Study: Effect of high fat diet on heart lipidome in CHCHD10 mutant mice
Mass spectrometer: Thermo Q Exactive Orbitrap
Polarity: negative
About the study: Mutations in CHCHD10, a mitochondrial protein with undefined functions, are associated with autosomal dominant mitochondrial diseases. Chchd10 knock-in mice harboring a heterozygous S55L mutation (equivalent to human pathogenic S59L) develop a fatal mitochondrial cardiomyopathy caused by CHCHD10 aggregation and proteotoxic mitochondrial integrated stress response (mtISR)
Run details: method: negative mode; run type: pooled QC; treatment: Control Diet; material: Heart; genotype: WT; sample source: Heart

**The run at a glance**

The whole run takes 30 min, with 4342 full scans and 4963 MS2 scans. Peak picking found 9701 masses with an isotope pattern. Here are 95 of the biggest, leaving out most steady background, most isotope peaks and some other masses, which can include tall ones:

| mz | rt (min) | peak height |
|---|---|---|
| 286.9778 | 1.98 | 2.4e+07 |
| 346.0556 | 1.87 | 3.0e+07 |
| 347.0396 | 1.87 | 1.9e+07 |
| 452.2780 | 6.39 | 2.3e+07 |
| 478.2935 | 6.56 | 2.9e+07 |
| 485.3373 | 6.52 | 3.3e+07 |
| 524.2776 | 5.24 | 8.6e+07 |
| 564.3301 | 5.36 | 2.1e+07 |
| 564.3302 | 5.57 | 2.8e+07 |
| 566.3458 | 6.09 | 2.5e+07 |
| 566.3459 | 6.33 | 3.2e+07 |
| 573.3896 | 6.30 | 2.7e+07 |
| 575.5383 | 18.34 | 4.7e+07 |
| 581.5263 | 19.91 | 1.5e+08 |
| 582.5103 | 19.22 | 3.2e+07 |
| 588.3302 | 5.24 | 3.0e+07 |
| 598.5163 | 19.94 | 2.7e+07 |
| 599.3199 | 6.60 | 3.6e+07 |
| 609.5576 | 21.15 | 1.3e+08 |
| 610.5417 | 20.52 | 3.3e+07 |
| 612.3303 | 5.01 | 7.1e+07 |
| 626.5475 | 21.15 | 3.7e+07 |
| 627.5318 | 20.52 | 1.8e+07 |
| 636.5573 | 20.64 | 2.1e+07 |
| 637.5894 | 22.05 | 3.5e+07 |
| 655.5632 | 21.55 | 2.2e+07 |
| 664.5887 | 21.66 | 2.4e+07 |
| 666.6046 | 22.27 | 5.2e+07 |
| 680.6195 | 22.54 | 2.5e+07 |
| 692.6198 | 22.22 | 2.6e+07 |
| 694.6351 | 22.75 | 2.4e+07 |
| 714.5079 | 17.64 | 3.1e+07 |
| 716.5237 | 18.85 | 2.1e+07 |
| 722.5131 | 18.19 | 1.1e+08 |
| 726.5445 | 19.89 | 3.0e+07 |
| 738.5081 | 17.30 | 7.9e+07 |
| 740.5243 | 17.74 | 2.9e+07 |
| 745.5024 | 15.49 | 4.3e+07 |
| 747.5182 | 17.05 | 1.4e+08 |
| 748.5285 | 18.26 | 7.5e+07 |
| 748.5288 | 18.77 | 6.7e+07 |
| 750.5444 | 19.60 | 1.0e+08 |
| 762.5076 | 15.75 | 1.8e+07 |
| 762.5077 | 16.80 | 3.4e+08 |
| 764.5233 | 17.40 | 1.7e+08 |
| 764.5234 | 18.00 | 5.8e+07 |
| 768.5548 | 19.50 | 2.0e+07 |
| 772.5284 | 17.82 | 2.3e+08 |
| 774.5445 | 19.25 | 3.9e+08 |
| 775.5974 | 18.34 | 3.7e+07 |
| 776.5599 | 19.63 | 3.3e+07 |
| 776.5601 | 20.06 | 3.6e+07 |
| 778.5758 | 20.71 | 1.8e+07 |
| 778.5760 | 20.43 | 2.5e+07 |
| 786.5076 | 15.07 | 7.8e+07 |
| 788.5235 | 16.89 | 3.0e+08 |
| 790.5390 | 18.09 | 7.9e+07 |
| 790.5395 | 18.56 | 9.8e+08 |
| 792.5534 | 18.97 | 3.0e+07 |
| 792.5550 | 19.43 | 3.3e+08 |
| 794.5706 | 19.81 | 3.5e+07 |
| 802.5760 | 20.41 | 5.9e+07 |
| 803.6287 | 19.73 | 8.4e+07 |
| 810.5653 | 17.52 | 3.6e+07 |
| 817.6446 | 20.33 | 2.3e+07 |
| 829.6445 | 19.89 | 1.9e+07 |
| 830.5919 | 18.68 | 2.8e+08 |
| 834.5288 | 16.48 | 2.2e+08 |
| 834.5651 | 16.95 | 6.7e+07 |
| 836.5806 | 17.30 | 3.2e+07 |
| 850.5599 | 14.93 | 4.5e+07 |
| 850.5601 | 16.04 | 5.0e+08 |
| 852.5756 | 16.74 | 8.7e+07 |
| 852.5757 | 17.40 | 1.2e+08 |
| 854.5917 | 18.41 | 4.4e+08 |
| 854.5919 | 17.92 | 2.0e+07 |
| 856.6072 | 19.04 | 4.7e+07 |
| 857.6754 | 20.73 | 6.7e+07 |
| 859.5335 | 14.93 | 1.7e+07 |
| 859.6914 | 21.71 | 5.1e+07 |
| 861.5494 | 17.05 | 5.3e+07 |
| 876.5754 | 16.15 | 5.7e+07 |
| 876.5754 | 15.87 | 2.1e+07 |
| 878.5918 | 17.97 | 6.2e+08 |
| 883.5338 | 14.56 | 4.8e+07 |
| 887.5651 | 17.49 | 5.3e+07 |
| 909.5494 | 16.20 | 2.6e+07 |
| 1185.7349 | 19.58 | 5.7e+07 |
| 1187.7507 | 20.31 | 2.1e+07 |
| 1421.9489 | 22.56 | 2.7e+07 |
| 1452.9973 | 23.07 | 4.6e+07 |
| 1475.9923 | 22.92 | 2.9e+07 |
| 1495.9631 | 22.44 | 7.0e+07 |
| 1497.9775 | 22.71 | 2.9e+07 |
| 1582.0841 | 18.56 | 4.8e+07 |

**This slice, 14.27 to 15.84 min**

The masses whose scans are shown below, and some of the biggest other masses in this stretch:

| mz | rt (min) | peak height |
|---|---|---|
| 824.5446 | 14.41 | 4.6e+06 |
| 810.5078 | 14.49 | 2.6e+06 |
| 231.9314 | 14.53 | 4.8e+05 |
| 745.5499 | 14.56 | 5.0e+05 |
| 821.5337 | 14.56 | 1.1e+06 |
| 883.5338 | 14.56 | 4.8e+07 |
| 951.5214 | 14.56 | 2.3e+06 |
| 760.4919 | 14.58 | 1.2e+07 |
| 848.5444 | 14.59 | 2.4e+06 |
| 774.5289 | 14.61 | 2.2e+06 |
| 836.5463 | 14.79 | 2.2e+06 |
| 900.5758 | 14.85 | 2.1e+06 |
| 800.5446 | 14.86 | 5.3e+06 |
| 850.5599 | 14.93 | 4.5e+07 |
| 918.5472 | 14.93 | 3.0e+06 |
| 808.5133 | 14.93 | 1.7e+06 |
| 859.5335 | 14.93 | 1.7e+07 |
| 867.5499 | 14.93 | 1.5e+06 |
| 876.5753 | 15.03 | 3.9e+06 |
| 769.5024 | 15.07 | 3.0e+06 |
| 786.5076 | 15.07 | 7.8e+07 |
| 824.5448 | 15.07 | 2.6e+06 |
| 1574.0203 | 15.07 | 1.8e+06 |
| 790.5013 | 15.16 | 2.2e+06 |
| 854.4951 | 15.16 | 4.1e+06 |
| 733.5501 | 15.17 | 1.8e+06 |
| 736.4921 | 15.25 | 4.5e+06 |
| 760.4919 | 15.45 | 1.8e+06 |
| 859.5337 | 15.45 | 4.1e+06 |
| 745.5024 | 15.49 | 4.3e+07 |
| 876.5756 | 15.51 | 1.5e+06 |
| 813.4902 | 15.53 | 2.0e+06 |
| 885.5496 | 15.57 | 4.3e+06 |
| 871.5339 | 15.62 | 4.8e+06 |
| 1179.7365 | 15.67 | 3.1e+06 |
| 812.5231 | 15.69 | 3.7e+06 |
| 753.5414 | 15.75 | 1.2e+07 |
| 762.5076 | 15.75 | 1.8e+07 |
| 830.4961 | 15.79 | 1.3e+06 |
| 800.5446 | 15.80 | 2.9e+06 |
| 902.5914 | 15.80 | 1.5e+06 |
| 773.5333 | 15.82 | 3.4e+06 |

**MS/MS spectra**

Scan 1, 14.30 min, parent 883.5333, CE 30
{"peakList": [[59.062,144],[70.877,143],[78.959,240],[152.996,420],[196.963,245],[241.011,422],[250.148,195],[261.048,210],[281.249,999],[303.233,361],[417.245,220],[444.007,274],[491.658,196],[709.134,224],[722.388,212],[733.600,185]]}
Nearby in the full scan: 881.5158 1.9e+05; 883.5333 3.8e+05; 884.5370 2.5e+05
PI 18:1_20:4, C47H81O13P, [M-H]-; phosphatidylinositol by its class-specific fragments.
Peak formulas, by exact mass: 303.233 = C20H31O2- | 281.249 = C18H33O2- | 241.011 = C6H10O8P- | 152.996 = C3H6O5P- | 78.959 = O3P-

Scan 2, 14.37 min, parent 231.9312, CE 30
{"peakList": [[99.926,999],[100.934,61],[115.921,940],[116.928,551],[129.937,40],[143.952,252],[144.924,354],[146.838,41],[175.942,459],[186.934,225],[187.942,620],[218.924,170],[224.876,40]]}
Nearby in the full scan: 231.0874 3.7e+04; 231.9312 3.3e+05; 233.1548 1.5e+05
Likely inorganic or metal-containing ion. (p = 0.80)

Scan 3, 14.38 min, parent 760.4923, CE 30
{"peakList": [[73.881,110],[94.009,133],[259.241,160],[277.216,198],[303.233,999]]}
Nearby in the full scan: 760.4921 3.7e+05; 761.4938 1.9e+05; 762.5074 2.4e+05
Likely the lipid PE 38:7 (C43H72NO8P, [M-H]-). (p = 0.81).
Peak formulas, by exact mass: 303.233 = C20H31O2-

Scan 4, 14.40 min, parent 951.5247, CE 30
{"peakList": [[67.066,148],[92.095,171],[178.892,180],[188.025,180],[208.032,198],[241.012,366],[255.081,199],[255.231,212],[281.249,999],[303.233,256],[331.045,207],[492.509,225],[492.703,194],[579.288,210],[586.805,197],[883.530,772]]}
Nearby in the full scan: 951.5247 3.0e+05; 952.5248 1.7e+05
Elutes with scan 1, and together they fit one molecule, C47H81O13P, as [M-H]- there and [M-H+HCOONa]- here. Likely the lipid PI 38:5 (C47H81O13P, [M-H+HCOONa]-). Another ion of the same compound would help confirm this. (p = 0.79).
Peak formulas, by exact mass: 331.045 = C16H11O8- | 303.233 = C20H31O2- | 281.249 = C18H33O2- | 255.081 = C19H11O-

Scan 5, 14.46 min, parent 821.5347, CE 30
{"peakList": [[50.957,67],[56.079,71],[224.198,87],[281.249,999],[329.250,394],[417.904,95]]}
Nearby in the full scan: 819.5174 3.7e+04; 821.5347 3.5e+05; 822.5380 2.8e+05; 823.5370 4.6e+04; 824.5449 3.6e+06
Ion formula probably C46H78O10P-. (p = 0.80).
Peak formulas, by exact mass: 281.249 = C18H33O2-

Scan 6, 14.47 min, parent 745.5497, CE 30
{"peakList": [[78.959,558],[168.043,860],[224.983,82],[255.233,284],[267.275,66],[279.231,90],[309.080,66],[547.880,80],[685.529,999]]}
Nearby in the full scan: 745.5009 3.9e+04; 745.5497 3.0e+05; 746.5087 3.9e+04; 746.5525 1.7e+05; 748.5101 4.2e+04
sphingomyelin; SM 34:2;O2; C39H77N2O6P; [M+HCOO]-.
Peak formulas, by exact mass: 685.529 = C38H74N2O6P- loss of C2H4O2 | 255.233 = C16H31O2- | 168.043 = C4H11NO4P- | 78.959 = O3P-

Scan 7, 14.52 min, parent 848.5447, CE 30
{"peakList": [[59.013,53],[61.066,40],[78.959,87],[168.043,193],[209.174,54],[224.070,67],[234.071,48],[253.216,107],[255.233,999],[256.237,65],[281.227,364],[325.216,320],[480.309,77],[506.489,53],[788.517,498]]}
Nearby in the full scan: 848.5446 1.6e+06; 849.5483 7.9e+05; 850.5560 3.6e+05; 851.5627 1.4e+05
Tentatively the lipid PC 38:7 (C46H78NO8P, [M+HCOO]-). (p = 0.59).
Peak formulas, by exact mass: 480.309 = C23H47NO7P- | 325.216 = C22H29O2- | 281.227 = C21H29- | 255.233 = C16H31O2- | 168.043 = C4H11NO4P- | 78.959 = O3P- | 61.066 = C3H9O- | 59.013 = C2H3O2-

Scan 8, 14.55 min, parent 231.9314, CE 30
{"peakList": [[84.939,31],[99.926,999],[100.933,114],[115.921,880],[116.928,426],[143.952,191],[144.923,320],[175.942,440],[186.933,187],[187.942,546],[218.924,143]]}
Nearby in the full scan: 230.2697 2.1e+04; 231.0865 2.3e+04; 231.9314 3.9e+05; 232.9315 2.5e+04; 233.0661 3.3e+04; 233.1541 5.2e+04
Likely inorganic or metal-containing ion. (p = 0.80)

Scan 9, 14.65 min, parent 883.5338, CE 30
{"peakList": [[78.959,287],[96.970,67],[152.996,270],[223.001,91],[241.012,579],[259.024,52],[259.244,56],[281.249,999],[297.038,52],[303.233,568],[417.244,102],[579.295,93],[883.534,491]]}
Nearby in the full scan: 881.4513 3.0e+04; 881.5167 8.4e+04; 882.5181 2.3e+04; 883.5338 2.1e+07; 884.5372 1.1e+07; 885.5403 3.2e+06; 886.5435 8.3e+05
Level 3: PI 18:1_20:4 | C47H81O13P | [M-H]-. Chain lengths come from the fragments; sn-positions and double-bond positions are open.
Peak formulas, by exact mass: 883.534 = C47H80O13P- precursor | 579.295 = C27H48O11P- | 417.244 = C28H33O3- | 303.233 = C20H31O2- | 297.038 = C9H14O9P- | 281.249 = C18H33O2- | 259.244 = C19H31- | 241.012 = C6H10O8P- | 223.001 = C6H8O7P- | 152.996 = C3H6O5P- | 96.970 = H2O4P- | 78.959 = O3P-

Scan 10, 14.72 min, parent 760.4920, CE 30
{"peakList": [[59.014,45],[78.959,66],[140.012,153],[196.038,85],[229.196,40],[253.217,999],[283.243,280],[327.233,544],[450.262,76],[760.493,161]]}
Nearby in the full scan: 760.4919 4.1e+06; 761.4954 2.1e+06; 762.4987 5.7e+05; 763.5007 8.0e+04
The fragments point to phosphatidylethanolamine: PE 16:1_22:6, C43H72NO8P, [M-H]-. Double-bond positions are not determined.
Peak formulas, by exact mass: 760.493 = C43H71NO8P- precursor | 450.262 = C21H41NO7P- | 327.233 = C22H31O2- | 283.243 = C21H31- | 253.217 = C16H29O2- | 196.038 = C5H11NO5P- | 140.012 = C2H7NO4P- | 78.959 = O3P- | 59.014 = C2H3O2-

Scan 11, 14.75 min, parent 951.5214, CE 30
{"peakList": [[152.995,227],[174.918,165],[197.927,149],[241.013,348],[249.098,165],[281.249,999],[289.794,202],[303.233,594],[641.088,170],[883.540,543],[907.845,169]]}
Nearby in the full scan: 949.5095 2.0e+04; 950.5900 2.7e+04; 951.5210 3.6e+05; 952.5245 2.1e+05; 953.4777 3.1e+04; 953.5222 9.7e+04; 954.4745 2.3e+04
This mass peaks at the same time as that of scan 1, and the two masses fit one molecule, C47H81O13P, as [M-H]- there and [M-H+HCOONa]- here. [M-H+HCOONa]- of PI 38:5, C47H81O13P. Another ion of the same compound would help confirm this. (p = 0.92).
Peak formulas, by exact mass: 303.233 = C20H31O2- | 281.249 = C18H33O2- | 249.098 = C10H17O7-

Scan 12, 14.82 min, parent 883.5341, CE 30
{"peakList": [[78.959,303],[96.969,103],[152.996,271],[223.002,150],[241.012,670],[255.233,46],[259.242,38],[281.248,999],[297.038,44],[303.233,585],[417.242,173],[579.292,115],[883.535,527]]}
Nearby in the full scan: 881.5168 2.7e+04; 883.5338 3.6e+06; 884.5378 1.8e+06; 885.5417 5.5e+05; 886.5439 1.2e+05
PI 18:1_20:4, C47H81O13P, [M-H]-; phosphatidylinositol by its class-specific fragments.
Peak formulas, by exact mass: 883.535 = C47H80O13P- precursor | 417.242 = C21H38O6P- | 303.233 = C20H31O2- | 297.038 = C9H14O9P- | 281.248 = C18H33O2- | 255.233 = C16H31O2- | 241.012 = C6H10O8P- | 223.002 = C6H8O7P- | 152.996 = C3H6O5P- | 96.969 = H2O4P- | 78.959 = O3P-

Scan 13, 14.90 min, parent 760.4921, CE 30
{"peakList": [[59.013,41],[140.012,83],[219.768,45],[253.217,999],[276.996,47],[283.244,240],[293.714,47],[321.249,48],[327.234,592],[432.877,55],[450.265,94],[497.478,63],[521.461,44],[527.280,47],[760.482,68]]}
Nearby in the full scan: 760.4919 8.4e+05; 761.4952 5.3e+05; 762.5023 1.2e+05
The fragments point to phosphatidylethanolamine: PE 16:1_22:6, C43H72NO8P, [M-H]-.
Peak formulas, by exact mass: 450.265 = C28H36NO4- | 327.234 = C22H31O2- | 283.244 = C21H31- | 253.217 = C16H29O2- | 140.012 = C2H7NO4P- | 59.013 = C2H3O2-

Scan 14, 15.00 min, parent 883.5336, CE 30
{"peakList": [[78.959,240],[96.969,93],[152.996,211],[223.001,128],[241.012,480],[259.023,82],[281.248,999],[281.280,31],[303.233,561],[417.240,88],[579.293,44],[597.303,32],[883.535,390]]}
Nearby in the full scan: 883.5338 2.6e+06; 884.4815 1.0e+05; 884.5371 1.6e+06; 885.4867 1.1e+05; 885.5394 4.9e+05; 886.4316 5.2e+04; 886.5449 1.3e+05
The fragments point to phosphatidylinositol: PI 18:1_20:4, C47H81O13P, [M-H]-.
Peak formulas, by exact mass: 883.535 = C47H80O13P- precursor | 579.293 = C27H48O11P- | 417.240 = C21H38O6P- | 303.233 = C20H31O2- | 281.248 = C18H33O2- | 259.023 = C6H12O9P- | 241.012 = C6H10O8P- | 223.001 = C6H8O7P- | 152.996 = C3H6O5P- | 96.969 = H2O4P- | 78.959 = O3P-

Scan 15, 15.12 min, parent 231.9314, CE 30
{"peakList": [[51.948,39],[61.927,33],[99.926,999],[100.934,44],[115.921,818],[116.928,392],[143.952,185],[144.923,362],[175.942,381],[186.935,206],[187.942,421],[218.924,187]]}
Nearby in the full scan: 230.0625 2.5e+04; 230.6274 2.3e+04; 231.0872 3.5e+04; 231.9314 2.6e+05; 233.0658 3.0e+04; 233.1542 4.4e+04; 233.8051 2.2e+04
Likely inorganic or metal-containing ion. (p = 0.80)

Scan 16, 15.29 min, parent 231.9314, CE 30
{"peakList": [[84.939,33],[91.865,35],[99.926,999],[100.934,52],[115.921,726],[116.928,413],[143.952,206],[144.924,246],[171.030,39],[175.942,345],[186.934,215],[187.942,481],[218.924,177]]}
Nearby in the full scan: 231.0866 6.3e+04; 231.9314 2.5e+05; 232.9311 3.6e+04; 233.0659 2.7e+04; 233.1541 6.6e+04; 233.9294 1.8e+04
Likely inorganic or metal-containing ion. (p = 0.80)

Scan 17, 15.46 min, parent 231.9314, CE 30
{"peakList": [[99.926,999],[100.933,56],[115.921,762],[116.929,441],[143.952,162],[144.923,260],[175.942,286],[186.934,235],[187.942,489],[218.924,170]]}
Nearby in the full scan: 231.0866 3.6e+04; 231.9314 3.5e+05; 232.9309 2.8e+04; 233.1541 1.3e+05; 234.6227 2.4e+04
Likely inorganic or metal-containing ion. (p = 0.80)

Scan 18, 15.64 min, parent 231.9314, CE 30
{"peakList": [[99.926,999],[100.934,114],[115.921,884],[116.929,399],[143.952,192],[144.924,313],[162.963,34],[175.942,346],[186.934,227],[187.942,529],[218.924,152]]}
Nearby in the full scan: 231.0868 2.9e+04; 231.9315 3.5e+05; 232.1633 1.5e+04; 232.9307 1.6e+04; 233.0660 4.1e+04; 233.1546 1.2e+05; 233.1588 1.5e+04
Likely inorganic or metal-containing ion. (p = 0.80)

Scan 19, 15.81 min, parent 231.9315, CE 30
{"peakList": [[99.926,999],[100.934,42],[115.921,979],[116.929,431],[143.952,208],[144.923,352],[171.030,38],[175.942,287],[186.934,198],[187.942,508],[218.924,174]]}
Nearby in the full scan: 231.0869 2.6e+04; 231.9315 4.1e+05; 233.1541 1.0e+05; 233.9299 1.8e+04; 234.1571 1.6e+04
Likely inorganic or metal-containing ion. (p = 0.80)

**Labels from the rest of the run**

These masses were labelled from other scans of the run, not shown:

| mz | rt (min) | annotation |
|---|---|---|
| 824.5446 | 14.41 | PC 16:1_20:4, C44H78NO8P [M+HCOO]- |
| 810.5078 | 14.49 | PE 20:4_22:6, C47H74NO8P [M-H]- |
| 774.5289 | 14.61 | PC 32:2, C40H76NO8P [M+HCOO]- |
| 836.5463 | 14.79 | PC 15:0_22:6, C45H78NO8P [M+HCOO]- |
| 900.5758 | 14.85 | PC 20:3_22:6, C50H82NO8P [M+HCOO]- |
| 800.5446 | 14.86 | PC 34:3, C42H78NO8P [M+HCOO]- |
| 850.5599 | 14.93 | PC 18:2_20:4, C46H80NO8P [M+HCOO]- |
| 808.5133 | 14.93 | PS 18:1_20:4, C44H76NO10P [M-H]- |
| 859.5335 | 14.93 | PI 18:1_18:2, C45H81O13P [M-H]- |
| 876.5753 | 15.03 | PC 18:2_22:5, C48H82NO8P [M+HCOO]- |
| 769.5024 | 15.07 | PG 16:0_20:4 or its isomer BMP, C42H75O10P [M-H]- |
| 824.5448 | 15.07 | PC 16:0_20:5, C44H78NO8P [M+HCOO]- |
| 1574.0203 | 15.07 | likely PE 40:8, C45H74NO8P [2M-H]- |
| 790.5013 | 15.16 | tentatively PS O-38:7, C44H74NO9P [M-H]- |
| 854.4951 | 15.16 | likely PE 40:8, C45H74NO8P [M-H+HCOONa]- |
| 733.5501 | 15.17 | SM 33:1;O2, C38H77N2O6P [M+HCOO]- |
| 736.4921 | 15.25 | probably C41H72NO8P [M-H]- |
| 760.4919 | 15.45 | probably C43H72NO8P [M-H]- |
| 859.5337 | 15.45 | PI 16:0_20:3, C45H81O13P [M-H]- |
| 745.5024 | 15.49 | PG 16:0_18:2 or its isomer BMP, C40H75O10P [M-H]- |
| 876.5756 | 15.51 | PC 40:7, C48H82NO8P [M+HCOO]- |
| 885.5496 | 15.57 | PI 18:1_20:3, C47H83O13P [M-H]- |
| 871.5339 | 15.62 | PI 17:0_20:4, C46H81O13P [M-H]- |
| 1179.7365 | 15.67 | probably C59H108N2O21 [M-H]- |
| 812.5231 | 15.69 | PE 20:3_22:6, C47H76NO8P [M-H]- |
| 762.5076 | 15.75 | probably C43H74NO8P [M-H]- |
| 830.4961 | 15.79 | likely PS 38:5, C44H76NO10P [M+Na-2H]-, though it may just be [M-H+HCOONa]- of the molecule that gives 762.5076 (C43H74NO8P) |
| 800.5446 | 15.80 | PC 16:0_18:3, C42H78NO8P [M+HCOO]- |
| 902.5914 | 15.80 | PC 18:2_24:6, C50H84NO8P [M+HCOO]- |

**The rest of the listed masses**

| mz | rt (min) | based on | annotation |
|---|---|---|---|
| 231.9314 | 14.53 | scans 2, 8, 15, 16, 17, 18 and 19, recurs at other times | probably an inorganic or metal-containing ion (perhaps background, or a peak's tail) |
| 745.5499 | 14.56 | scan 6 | SM 34:2;O2, C39H77N2O6P [M+HCOO]- |
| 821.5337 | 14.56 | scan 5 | tentatively C46H78O10P- |
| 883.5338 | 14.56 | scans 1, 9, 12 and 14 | PI 18:1_20:4, C47H81O13P [M-H]- |
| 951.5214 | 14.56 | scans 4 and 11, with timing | probably [M-H+HCOONa]- of the molecule that gives 883.5338 (PI 18:1_20:4) |
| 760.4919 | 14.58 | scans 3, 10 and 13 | likely PE 38:7, C43H72NO8P [M-H]- |
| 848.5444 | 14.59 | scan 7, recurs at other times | tentatively PC 38:7, C46H78NO8P [M+HCOO]- (perhaps background, or a peak's tail) |
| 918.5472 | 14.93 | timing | probably [M+HCOO+HCOONa]- of the molecule that gives 850.5599 (PC 18:2_20:4) |
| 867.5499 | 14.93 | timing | probably [M+NO3]- of the molecule that gives 850.5599 (PC 18:2_20:4) |
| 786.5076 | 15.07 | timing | probably [M-H]- of the molecule that gives 1574.0203 (likely PE 40:8) |
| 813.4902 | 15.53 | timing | probably [M-H+HCOONa]- of the molecule that gives 745.5024 (PG 16:0_18:2 or its isomer BMP) |
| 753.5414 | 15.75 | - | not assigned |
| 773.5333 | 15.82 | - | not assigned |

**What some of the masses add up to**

- At 14.56 min, 2 masses probably come from one molecule, PI 18:1_20:4 (C47H81O13P): 883.5338 [M-H]- and 951.5214 [M-H+HCOONa]-.
- At 14.93 min, 3 masses probably come from one molecule, PC 18:2_20:4 (C46H80NO8P): 850.5599 [M+HCOO]-, 867.5499 [M+NO3]- and 918.5472 [M+HCOO+HCOONa]-.
- At 15.07 min, 2 masses probably come from one molecule, likely PE 40:8 (C45H74NO8P): 1574.0203 [2M-H]- and 786.5076 [M-H]-.
- At 15.49 min, 2 masses probably come from one molecule, PG 16:0_18:2 or its isomer BMP (C40H75O10P): 745.5024 [M-H]- and 813.4902 [M-H+HCOONa]-.